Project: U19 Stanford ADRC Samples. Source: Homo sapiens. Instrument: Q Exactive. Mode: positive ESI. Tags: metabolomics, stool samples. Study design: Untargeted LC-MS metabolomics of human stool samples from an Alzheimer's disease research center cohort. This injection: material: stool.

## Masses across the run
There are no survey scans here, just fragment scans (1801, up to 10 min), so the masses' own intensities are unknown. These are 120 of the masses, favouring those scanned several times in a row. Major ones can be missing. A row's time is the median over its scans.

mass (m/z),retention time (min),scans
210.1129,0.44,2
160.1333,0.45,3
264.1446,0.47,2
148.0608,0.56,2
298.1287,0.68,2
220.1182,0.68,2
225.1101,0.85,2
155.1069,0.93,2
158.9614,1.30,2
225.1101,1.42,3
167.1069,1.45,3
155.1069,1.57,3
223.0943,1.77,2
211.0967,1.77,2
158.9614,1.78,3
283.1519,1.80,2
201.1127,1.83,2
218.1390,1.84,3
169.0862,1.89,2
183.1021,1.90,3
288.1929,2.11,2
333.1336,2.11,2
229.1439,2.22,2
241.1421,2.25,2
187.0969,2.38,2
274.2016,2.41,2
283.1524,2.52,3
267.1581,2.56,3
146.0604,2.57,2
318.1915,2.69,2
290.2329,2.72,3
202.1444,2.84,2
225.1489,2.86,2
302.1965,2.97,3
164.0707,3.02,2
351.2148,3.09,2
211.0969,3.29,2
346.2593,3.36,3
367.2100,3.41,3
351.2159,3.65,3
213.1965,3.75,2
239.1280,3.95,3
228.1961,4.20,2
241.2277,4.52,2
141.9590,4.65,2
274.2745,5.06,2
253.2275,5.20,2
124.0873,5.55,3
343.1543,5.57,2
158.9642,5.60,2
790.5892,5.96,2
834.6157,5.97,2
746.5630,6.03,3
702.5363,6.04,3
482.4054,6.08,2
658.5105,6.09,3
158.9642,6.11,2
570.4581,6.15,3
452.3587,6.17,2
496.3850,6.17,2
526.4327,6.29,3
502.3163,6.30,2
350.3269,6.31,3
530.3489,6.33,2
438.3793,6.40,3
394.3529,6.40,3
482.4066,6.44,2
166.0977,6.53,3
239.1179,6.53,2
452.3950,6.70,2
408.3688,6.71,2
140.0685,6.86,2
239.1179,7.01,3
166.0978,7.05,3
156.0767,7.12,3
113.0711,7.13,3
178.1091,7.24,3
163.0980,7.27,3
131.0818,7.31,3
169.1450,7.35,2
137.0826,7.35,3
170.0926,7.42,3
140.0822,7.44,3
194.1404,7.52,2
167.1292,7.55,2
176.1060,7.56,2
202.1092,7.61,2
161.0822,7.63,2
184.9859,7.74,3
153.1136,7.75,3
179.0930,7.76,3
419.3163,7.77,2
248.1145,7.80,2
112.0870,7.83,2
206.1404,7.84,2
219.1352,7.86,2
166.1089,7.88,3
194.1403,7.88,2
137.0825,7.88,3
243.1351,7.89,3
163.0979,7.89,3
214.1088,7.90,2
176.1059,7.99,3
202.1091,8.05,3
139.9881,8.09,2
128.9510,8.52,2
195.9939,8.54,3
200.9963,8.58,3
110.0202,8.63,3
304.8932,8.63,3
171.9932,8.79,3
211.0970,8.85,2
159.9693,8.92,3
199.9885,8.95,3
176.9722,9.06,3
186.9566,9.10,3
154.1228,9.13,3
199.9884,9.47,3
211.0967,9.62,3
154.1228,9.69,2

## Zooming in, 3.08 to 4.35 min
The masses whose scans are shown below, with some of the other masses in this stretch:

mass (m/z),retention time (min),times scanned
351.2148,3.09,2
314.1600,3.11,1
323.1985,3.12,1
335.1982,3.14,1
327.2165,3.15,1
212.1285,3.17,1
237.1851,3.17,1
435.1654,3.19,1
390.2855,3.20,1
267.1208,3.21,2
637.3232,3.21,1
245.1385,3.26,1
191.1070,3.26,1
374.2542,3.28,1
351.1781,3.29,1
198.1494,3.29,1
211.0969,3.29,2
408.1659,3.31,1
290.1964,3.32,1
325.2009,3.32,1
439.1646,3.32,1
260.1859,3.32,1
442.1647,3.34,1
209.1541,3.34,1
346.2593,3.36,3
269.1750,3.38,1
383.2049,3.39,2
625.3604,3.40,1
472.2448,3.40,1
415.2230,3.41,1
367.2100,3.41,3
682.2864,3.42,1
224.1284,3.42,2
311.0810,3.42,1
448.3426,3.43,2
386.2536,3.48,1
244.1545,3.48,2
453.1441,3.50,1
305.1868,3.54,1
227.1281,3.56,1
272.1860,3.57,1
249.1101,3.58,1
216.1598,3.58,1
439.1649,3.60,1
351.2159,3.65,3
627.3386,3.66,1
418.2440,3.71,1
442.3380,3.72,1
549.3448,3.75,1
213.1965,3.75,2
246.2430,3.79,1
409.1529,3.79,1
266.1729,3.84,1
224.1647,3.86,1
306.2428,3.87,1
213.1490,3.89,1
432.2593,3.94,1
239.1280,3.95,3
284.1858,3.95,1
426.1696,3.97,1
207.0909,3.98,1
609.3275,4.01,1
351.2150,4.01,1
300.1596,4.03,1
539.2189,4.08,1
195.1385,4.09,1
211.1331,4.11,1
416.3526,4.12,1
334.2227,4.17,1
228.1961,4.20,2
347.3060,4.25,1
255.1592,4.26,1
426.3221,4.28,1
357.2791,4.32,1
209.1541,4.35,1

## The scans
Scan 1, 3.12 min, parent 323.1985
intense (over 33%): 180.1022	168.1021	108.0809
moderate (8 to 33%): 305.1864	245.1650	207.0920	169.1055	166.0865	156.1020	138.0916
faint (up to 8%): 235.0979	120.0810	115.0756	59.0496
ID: Ion formula probably C17H27N2O4+. (p = 0.64).
Peak assignments:
- 305.1864 C17H25N2O3+ (H2O lost)
- 245.1650 C15H21N2O+ (C2H6O3 lost)
- 235.0979 C13H15O4+ (C4H12N2 lost)
- 207.0920 C14H11N2+
- 180.1022 C10H14NO2+
- 168.1021 C9H14NO2+
- 166.0865 C9H12NO2+
- 156.1020 C8H14NO2+
- 138.0916 C8H12NO+
- 120.0810 C8H10N+
- 115.0756 C6H11O2+
- 108.0809 C7H10N+
- 59.0496 C3H7O+

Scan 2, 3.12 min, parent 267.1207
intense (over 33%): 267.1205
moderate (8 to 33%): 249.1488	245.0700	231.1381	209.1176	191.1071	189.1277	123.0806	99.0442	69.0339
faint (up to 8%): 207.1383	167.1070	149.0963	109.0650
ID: Ion C12H20NaO5+, likely [M+Na]+ of C12H20O5; structure open. (p = 0.84).
Peak assignments:
- 267.1205 C12H20NaO5+ (precursor)
- 209.1176 C12H17O3+
- 191.1071 C12H15O2+
- 167.1070 C10H15O2+
- 149.0963 C10H13O+
- 123.0806 C8H11O+
- 109.0650 C7H9O+
- 99.0442 C5H7O2+
- 69.0339 C4H5O+

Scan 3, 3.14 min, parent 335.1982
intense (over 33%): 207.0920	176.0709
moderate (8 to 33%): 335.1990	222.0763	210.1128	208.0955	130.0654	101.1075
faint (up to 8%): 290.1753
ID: Ion formula probably C19H23N6+. (p = 0.51).
Peak assignments:
- 335.1990 C19H23N6+ (precursor)
- 207.0920 C14H11N2+
- 130.0654 C9H8N+
- 101.1075 C5H13N2+

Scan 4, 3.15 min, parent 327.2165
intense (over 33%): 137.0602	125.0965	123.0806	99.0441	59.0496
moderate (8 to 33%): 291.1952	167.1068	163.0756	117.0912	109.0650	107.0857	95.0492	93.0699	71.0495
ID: Ion C18H31O5+, likely [M+H]+ of C18H30O5; structure open. (p = 0.82).
Peak assignments:
- 291.1952 C18H27O3+ (2 H2O lost)
- 167.1068 C10H15O2+
- 163.0756 C10H11O2+
- 137.0602 C8H9O2+
- 125.0965 C8H13O+
- 123.0806 C8H11O+
- 117.0912 C6H13O2+
- 109.0650 C7H9O+
- 107.0857 C8H11+
- 99.0441 C5H7O2+
- 95.0492 C6H7O+
- 93.0699 C7H9+
- 71.0495 C4H7O+
- 59.0496 C3H7O+

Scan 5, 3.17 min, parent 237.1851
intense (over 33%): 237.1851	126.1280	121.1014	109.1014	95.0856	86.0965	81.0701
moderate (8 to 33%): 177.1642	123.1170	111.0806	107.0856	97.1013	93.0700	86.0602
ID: Losses from the precursor: C2H4O2 to 177.1642. By mass alone: 123.1170 C9H15+, 121.1014 C9H13+, 111.0806 C7H11O+, 109.1014 C8H13+, 107.0856 C8H11+, 97.1013 C7H13+, 95.0856 C7H11+, 93.0700 C7H9+, 86.0965 C5H12N+, 81.0701 C6H9+.

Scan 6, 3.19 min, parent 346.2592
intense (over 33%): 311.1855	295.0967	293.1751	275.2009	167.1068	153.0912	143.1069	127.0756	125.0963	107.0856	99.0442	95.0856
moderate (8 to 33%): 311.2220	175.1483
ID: Ion C18H36NO5+, likely [M+NH4]+ of C18H32O5; structure open. (p = 0.77).
Peak assignments:
- 311.2220 C18H31O4+ (H2O + NH3 lost)
- 275.2009 C18H27O2+
- 175.1483 C13H19+
- 167.1068 C10H15O2+
- 153.0912 C9H13O2+
- 143.1069 C8H15O2+
- 127.0756 C7H11O2+
- 125.0963 C8H13O+
- 107.0856 C8H11+
- 99.0442 C5H7O2+
- 95.0856 C7H11+

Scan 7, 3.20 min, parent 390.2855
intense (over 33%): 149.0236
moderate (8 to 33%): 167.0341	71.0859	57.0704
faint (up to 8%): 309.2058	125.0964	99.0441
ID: Composition C20H40NO6+; not identified further. A better scan would help confirm this. (p = 0.91).
Peak assignments:
- 309.2058 C18H29O4+
- 167.0341 C8H7O4+
- 149.0236 C8H5O3+
- 125.0964 C8H13O+
- 99.0441 C5H7O2+
- 71.0859 C5H11+
- 57.0704 C4H9+

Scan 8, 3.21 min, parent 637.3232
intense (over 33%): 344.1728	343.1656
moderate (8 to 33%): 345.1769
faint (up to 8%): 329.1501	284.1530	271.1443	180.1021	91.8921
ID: Ion formula probably C34H45N4O8+. This ion alone may not settle the call. (p = 0.72).
Peak assignments:
- 344.1728 C19H24N2O4+•
- 343.1656 C19H23N2O4+
- 329.1501 C18H21N2O4+
- 271.1443 C16H19N2O2+
- 180.1021 C10H14NO2+

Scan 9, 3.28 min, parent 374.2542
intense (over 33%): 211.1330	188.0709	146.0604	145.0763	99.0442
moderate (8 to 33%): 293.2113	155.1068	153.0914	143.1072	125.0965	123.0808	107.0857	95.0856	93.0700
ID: Ion formula probably C19H36NO6+. A better scan would help confirm this. (p = 0.81).
Peak assignments:
- 293.2113 C18H29O3+
- 211.1330 C12H19O3+
- 188.0709 C11H10NO2+
- 155.1068 C9H15O2+
- 153.0914 C9H13O2+
- 146.0604 C9H8NO+
- 143.1072 C8H15O2+
- 125.0965 C8H13O+
- 123.0808 C8H11O+
- 107.0857 C8H11+
- 99.0442 C5H7O2+
- 95.0856 C7H11+
- 93.0700 C7H9+

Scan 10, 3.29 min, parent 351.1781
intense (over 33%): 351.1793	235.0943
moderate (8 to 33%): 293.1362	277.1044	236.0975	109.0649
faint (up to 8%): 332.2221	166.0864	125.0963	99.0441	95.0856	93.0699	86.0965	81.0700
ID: Ion C17H28NaO6+, likely [M+Na]+ of C17H28O6; structure open. (p = 0.86).
Peak assignments:
- 351.1793 C17H28NaO6+ (precursor)
- 293.1362 C14H22NaO5+ (C3H6O lost)
- 277.1044 C13H18NaO5+ (C4H10O lost)
- 235.0943 C11H16NaO4+
- 125.0963 C8H13O+
- 109.0649 C7H9O+
- 99.0441 C5H7O2+
- 95.0856 C7H11+
- 93.0699 C7H9+
- 81.0700 C6H9+

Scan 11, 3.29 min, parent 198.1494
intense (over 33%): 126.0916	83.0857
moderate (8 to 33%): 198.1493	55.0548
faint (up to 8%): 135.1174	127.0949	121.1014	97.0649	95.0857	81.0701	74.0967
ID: Ion formula probably C11H20NO2+. (p = 0.66).
Peak assignments:
- 198.1493 C11H20NO2+ (precursor)
- 135.1174 C10H15+ (CH5NO2 lost)
- 126.0916 C7H12NO+ (C4H8O lost)
- 121.1014 C9H13+ (C2H7NO2 lost)
- 97.0649 C6H9O+
- 95.0857 C7H11+
- 83.0857 C6H11+
- 81.0701 C6H9+
- 74.0967 C4H12N+
- 55.0548 C4H7+

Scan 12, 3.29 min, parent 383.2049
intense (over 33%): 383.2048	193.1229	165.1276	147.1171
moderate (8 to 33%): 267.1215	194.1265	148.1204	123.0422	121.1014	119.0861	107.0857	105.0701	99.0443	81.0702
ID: Ion formula probably C16H27N6O5+. This spectrum alone may not be enough to confirm it. (p = 0.57).
Peak assignments:
- 383.2048 C16H27N6O5+ (precursor)
- 193.1229 C12H17O2+
- 165.1276 C11H17O+
- 147.1171 C11H15+
- 121.1014 C9H13+
- 119.0861 C9H11+
- 107.0857 C8H11+
- 105.0701 C8H9+
- 99.0443 C5H7O2+
- 81.0702 C6H9+

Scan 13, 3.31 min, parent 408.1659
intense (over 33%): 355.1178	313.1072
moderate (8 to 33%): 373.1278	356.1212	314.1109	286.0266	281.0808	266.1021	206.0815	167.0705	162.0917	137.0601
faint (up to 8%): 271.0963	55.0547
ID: [M+NH4]+ of C20H22O8; best candidate, uncertain: COc1cc(CCC(=O)O)cc(-c2cc(CCC(=O)O)cc(OC)c2O)c1O. (p = 0.58).
Possible structures for C20H22O8 [M+NH4]+ (probability):
- COc1cc(CCC(=O)O)cc(-c2cc(CCC(=O)O)cc(OC)c2O)c1O, p=58%
- none of these, p=42%
Peak assignments:
- 373.1278 C20H21O7+ (H2O + NH3 lost)
- 355.1178 C20H19O6+ (2 H2O + NH3 lost)
- 313.1072 C18H17O5+
- 281.0808 C17H13O4+
- 271.0963 C16H15O4+
- 266.1021 C13H16NO5+
- 206.0815 C11H12NO3+
- 167.0705 C9H11O3+
- 162.0917 C10H12NO+
- 137.0601 C8H9O2+
- 55.0547 C4H7+

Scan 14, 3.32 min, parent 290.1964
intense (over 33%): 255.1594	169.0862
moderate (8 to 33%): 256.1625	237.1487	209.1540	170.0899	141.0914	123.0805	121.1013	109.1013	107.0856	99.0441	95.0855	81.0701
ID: Ion C14H28NO5+, likely [M+NH4]+ of C14H24O5; structure open. (p = 0.78).
Peak assignments:
- 255.1594 C14H23O4+ (H2O + NH3 lost)
- 237.1487 C14H21O3+ (2 H2O + NH3 lost)
- 209.1540 C13H21O2+
- 141.0914 C8H13O2+
- 123.0805 C8H11O+
- 121.1013 C9H13+
- 109.1013 C8H13+
- 107.0856 C8H11+
- 99.0441 C5H7O2+
- 95.0855 C7H11+
- 81.0701 C6H9+

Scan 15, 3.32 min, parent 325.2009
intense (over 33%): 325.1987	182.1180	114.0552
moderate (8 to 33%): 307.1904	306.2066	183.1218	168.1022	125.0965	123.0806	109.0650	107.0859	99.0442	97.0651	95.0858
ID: Losses from the precursor: H2O to 307.1904. By mass alone: 125.0965 C8H13O+, 123.0806 C8H11O+, 114.0552 C5H8NO2+, 109.0650 C7H9O+, 107.0859 C8H11+, 99.0442 C5H7O2+, 97.0651 C6H9O+, 95.0858 C7H11+.

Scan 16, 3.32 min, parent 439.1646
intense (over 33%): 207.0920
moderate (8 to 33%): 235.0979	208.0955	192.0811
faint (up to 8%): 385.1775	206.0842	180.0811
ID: Tentatively CC(O)CCc1nc(Cl)c(CO)n1Cc1ccc(-c2ccccc2-c2nn[nH]n2)cc1 or a related isomer (C22H23ClN6O2, [M+H]+). (p = 0.52).
Possible structures for C22H23ClN6O2 [M+H]+ (probability):
- CC(O)CCc1nc(Cl)c(CO)n1Cc1ccc(-c2ccccc2-c2nn[nH]n2)cc1, p=41%
- CCCC(O)c1nc(Cl)c(CO)n1Cc1ccc(-c2ccccc2-c2nn[nH]n2)cc1, p=6%
- none of these, p=53%
Peak assignments:
- 385.1775 C22H21N6O+
- 235.0979 C14H11N4+
- 207.0920 C14H11N2+
- 192.0811 C14H10N+
- 180.0811 C13H10N+

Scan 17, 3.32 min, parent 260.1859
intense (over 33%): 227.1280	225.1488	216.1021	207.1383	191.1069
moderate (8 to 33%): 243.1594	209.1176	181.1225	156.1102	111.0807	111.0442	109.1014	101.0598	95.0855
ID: Ion C13H26NO4+, likely [M+NH4]+ of C13H22O4; structure open. (p = 0.96).
Peak assignments:
- 243.1594 C13H23O4+ (NH3 lost)
- 225.1488 C13H21O3+ (H2O + NH3 lost)
- 207.1383 C13H19O2+ (2 H2O + NH3 lost)
- 181.1225 C11H17O2+
- 111.0807 C7H11O+
- 111.0442 C6H7O2+
- 109.1014 C8H13+
- 101.0598 C5H9O2+
- 95.0855 C7H11+

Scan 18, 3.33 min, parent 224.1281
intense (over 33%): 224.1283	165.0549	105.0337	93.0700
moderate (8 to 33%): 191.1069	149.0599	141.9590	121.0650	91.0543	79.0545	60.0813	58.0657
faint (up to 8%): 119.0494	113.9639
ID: Composition C12H18NO3+; not identified further. A better scan would help confirm this. (p = 0.96).
Peak assignments:
- 224.1283 C12H18NO3+ (precursor)
- 165.0549 C9H9O3+ (C3H9N lost)
- 149.0599 C9H9O2+ (C3H9NO lost)
- 121.0650 C8H9O+
- 119.0494 C8H7O+
- 105.0337 C7H5O+
- 93.0700 C7H9+
- 91.0543 C7H7+
- 79.0545 C6H7+
- 60.0813 C3H10N+
- 58.0657 C3H8N+

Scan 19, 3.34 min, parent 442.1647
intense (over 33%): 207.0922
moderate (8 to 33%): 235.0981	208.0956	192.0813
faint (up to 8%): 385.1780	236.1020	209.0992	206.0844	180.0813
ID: Ion formula probably C23H20N7O3+. A better scan would help confirm this. (p = 0.68).
Peak assignments:
- 235.0981 C14H11N4+
- 207.0922 C14H11N2+
- 192.0813 C14H10N+
- 180.0813 C13H10N+

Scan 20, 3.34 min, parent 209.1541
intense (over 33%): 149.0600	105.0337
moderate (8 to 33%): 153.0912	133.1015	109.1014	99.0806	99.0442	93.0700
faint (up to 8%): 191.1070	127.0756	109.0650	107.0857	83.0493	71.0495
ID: Ion C13H21O2+, likely [M+H]+ of C13H20O2; structure open. (p = 0.89).
Peak assignments:
- 153.0912 C9H13O2+ (C4H8 lost)
- 133.1015 C10H13+ (C3H8O2 lost)
- 127.0756 C7H11O2+ (C6H10 lost)
- 109.1014 C8H13+
- 109.0650 C7H9O+
- 107.0857 C8H11+
- 105.0337 C7H5O+
- 99.0806 C6H11O+
- 99.0442 C5H7O2+
- 93.0700 C7H9+
- 83.0493 C5H7O+
- 71.0495 C4H7O+

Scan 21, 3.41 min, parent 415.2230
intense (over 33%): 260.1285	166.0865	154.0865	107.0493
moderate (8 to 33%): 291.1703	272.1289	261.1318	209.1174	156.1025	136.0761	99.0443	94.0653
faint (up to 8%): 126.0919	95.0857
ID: Ion C23H31N2O5+, likely [M+H]+ of C23H30N2O5; structure open. (p = 0.79).
Peak assignments:
- 291.1703 C16H23N2O3+
- 272.1289 C16H18NO3+
- 260.1285 C15H18NO3+
- 209.1174 C12H17O3+
- 166.0865 C9H12NO2+
- 156.1025 C8H14NO2+
- 154.0865 C8H12NO2+
- 136.0761 C8H10NO+
- 126.0919 C7H12NO+
- 107.0493 C7H7O+
- 99.0443 C5H7O2+
- 95.0857 C7H11+
- 94.0653 C6H8N+

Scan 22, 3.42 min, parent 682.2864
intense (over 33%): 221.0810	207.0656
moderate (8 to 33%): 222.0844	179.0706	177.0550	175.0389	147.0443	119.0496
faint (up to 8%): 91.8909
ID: Ion formula probably C36H44NO12+. This ion alone may not settle the call. (p = 0.64).
Peak assignments:
- 221.0810 C12H13O4+
- 207.0656 C11H11O4+
- 179.0706 C10H11O3+
- 177.0550 C10H9O3+
- 175.0389 C10H7O3+
- 147.0443 C9H7O2+
- 119.0496 C8H7O+

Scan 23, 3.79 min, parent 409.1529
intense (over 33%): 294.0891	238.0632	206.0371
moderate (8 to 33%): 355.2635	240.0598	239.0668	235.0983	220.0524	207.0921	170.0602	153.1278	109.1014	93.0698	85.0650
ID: [M+H]+ of C20H25ClN2O5, probably amlodipine, CCOC(=O)C1=C(COCCN)NC(C)=C(C(=O)OC)C1c1ccccc1Cl. (p = 0.78).
Possible structures for C20H25ClN2O5 [M+H]+ (probability):
- amlodipine, CCOC(=O)C1=C(COCCN)NC(C)=C(C(=O)OC)C1c1ccccc1Cl, p=78%
- CCOC(=O)C1C(c2ccccc2Cl)C(C(=O)OC)C(C)=NC12COCCN2, p=9%
- none of these, p=13%
Peak assignments:
- 294.0891 C15H17ClNO3+
- 238.0632 C12H13ClNO2+
- 220.0524 C12H11ClNO+
- 207.0921 C14H11N2+
- 206.0371 C11H9ClNO+
- 170.0602 C11H8NO+
- 153.1278 C10H17O+
- 109.1014 C8H13+
- 93.0698 C7H9+
- 85.0650 C5H9O+

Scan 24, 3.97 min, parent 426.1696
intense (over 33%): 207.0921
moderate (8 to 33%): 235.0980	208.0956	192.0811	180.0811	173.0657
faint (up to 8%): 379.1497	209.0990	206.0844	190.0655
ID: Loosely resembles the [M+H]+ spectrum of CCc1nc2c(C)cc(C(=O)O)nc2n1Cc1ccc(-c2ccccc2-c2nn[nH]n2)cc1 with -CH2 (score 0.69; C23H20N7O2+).

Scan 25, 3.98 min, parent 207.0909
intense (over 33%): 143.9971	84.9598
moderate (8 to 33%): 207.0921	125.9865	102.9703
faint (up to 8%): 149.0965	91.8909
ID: Probably not a sample metabolite as such: calcium adduct ion, CaC8H15N4+. (p = 0.71)

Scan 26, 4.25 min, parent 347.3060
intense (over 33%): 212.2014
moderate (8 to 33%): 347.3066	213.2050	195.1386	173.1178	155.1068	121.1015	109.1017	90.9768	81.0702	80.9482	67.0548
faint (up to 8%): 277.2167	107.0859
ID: By mass alone: 121.1015 C9H13+, 109.1017 C8H13+, 107.0859 C8H11+, 81.0702 C6H9+, 67.0548 C5H7+. Candidate ion formulas, none certain: C22H39N2O+ 0.20.

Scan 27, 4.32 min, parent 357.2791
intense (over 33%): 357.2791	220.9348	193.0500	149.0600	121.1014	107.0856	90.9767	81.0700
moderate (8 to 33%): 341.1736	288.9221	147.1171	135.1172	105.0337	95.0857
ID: Ion formula probably C24H37O2+. (p = 0.86). Likely class: Steroids and steroid derivatives.
Peak assignments:
- 357.2791 C24H37O2+ (precursor)
- 149.0600 C9H9O2+
- 147.1171 C11H15+
- 135.1172 C10H15+
- 121.1014 C9H13+
- 107.0856 C8H11+
- 105.0337 C7H5O+
- 95.0857 C7H11+
- 81.0700 C6H9+

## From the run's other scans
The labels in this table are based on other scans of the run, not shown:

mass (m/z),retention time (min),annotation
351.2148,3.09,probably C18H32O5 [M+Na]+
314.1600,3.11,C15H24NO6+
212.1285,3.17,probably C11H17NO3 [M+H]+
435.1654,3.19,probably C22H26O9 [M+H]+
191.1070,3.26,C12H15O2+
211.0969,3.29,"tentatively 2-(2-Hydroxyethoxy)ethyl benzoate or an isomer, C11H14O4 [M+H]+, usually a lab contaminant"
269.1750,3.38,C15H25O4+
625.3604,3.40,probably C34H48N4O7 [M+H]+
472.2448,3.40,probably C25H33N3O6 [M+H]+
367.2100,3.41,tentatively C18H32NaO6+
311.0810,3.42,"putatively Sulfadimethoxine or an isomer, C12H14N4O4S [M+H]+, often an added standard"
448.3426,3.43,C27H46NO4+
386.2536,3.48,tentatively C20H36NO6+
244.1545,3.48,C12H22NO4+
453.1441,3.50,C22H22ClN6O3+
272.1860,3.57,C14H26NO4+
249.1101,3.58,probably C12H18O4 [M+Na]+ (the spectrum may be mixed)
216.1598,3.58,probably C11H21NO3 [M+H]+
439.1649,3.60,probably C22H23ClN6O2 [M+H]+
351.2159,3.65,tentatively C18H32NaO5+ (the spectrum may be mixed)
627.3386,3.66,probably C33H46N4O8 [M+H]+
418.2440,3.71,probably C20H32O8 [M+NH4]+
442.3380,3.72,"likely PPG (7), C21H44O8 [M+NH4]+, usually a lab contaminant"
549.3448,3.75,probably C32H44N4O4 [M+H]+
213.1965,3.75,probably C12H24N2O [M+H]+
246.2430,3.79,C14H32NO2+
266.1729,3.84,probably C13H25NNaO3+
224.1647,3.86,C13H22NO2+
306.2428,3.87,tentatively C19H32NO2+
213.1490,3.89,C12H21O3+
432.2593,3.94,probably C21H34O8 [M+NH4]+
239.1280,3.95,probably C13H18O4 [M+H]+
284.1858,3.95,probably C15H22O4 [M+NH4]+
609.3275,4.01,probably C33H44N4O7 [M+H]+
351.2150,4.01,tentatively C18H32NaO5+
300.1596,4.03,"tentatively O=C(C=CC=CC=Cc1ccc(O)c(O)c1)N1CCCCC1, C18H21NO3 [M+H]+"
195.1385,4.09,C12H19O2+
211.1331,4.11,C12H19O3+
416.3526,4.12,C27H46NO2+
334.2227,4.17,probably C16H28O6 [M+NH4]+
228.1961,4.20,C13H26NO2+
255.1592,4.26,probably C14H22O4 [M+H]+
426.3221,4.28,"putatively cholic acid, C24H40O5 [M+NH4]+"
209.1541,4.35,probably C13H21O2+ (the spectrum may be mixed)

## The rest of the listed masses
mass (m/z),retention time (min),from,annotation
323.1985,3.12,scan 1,tentatively C17H27N2O4+
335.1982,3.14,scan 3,tentatively C19H23N6+
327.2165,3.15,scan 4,probably C18H30O5 [M+H]+
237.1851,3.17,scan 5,unassigned
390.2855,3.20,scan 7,probably C20H40NO6+
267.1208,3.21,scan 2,probably C12H20O5 [M+Na]+
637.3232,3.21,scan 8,tentatively C34H45N4O8+
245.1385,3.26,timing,probably [M+H]+ of the molecule that gives 267.1208 (C12H20O5)
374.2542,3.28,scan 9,tentatively C19H36NO6+
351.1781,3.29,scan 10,probably C17H28O6 [M+Na]+
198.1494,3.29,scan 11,tentatively C11H20NO2+
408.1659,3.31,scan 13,"tentatively COc1cc(CCC(=O)O)cc(-c2cc(CCC(=O)O)cc(OC)c2O)c1O, C20H22O8 [M+NH4]+"
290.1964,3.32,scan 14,probably C14H24O5 [M+NH4]+
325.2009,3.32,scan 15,unassigned
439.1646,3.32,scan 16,"tentatively CC(O)CCc1nc(Cl)c(CO)n1Cc1ccc(-c2ccccc2-c2nn[nH]n2)cc1 or an isomer, C22H23ClN6O2 [M+H]+"
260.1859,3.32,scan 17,probably C13H22O4 [M+NH4]+
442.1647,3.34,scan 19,tentatively C23H20N7O3+
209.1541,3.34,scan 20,probably C13H20O2 [M+H]+
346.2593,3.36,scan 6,probably C18H32O5 [M+NH4]+
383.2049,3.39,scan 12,tentatively C16H27N6O5+
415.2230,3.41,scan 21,probably C23H30N2O5 [M+H]+
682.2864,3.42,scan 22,tentatively C36H44NO12+
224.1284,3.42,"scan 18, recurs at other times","probably C12H18NO3+ (perhaps background, or a peak's tail)"
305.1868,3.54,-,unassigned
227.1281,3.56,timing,probably [M+H]+ of the molecule that gives 249.1101 (C12H18O4)
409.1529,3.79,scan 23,"likely amlodipine, C20H25ClN2O5 [M+H]+"
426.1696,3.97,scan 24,unassigned
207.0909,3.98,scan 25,probably a calcium adduct ion
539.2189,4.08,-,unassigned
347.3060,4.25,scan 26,unassigned
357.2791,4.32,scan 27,tentatively C24H37O2+

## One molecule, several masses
- At 3.21 min, 2 masses probably come from one molecule, C12H20O5: 267.1208 [M+Na]+ and 245.1385 [M+H]+.
- At 3.58 min, 2 masses probably come from one molecule, C12H18O4: 249.1101 [M+Na]+ and 227.1281 [M+H]+.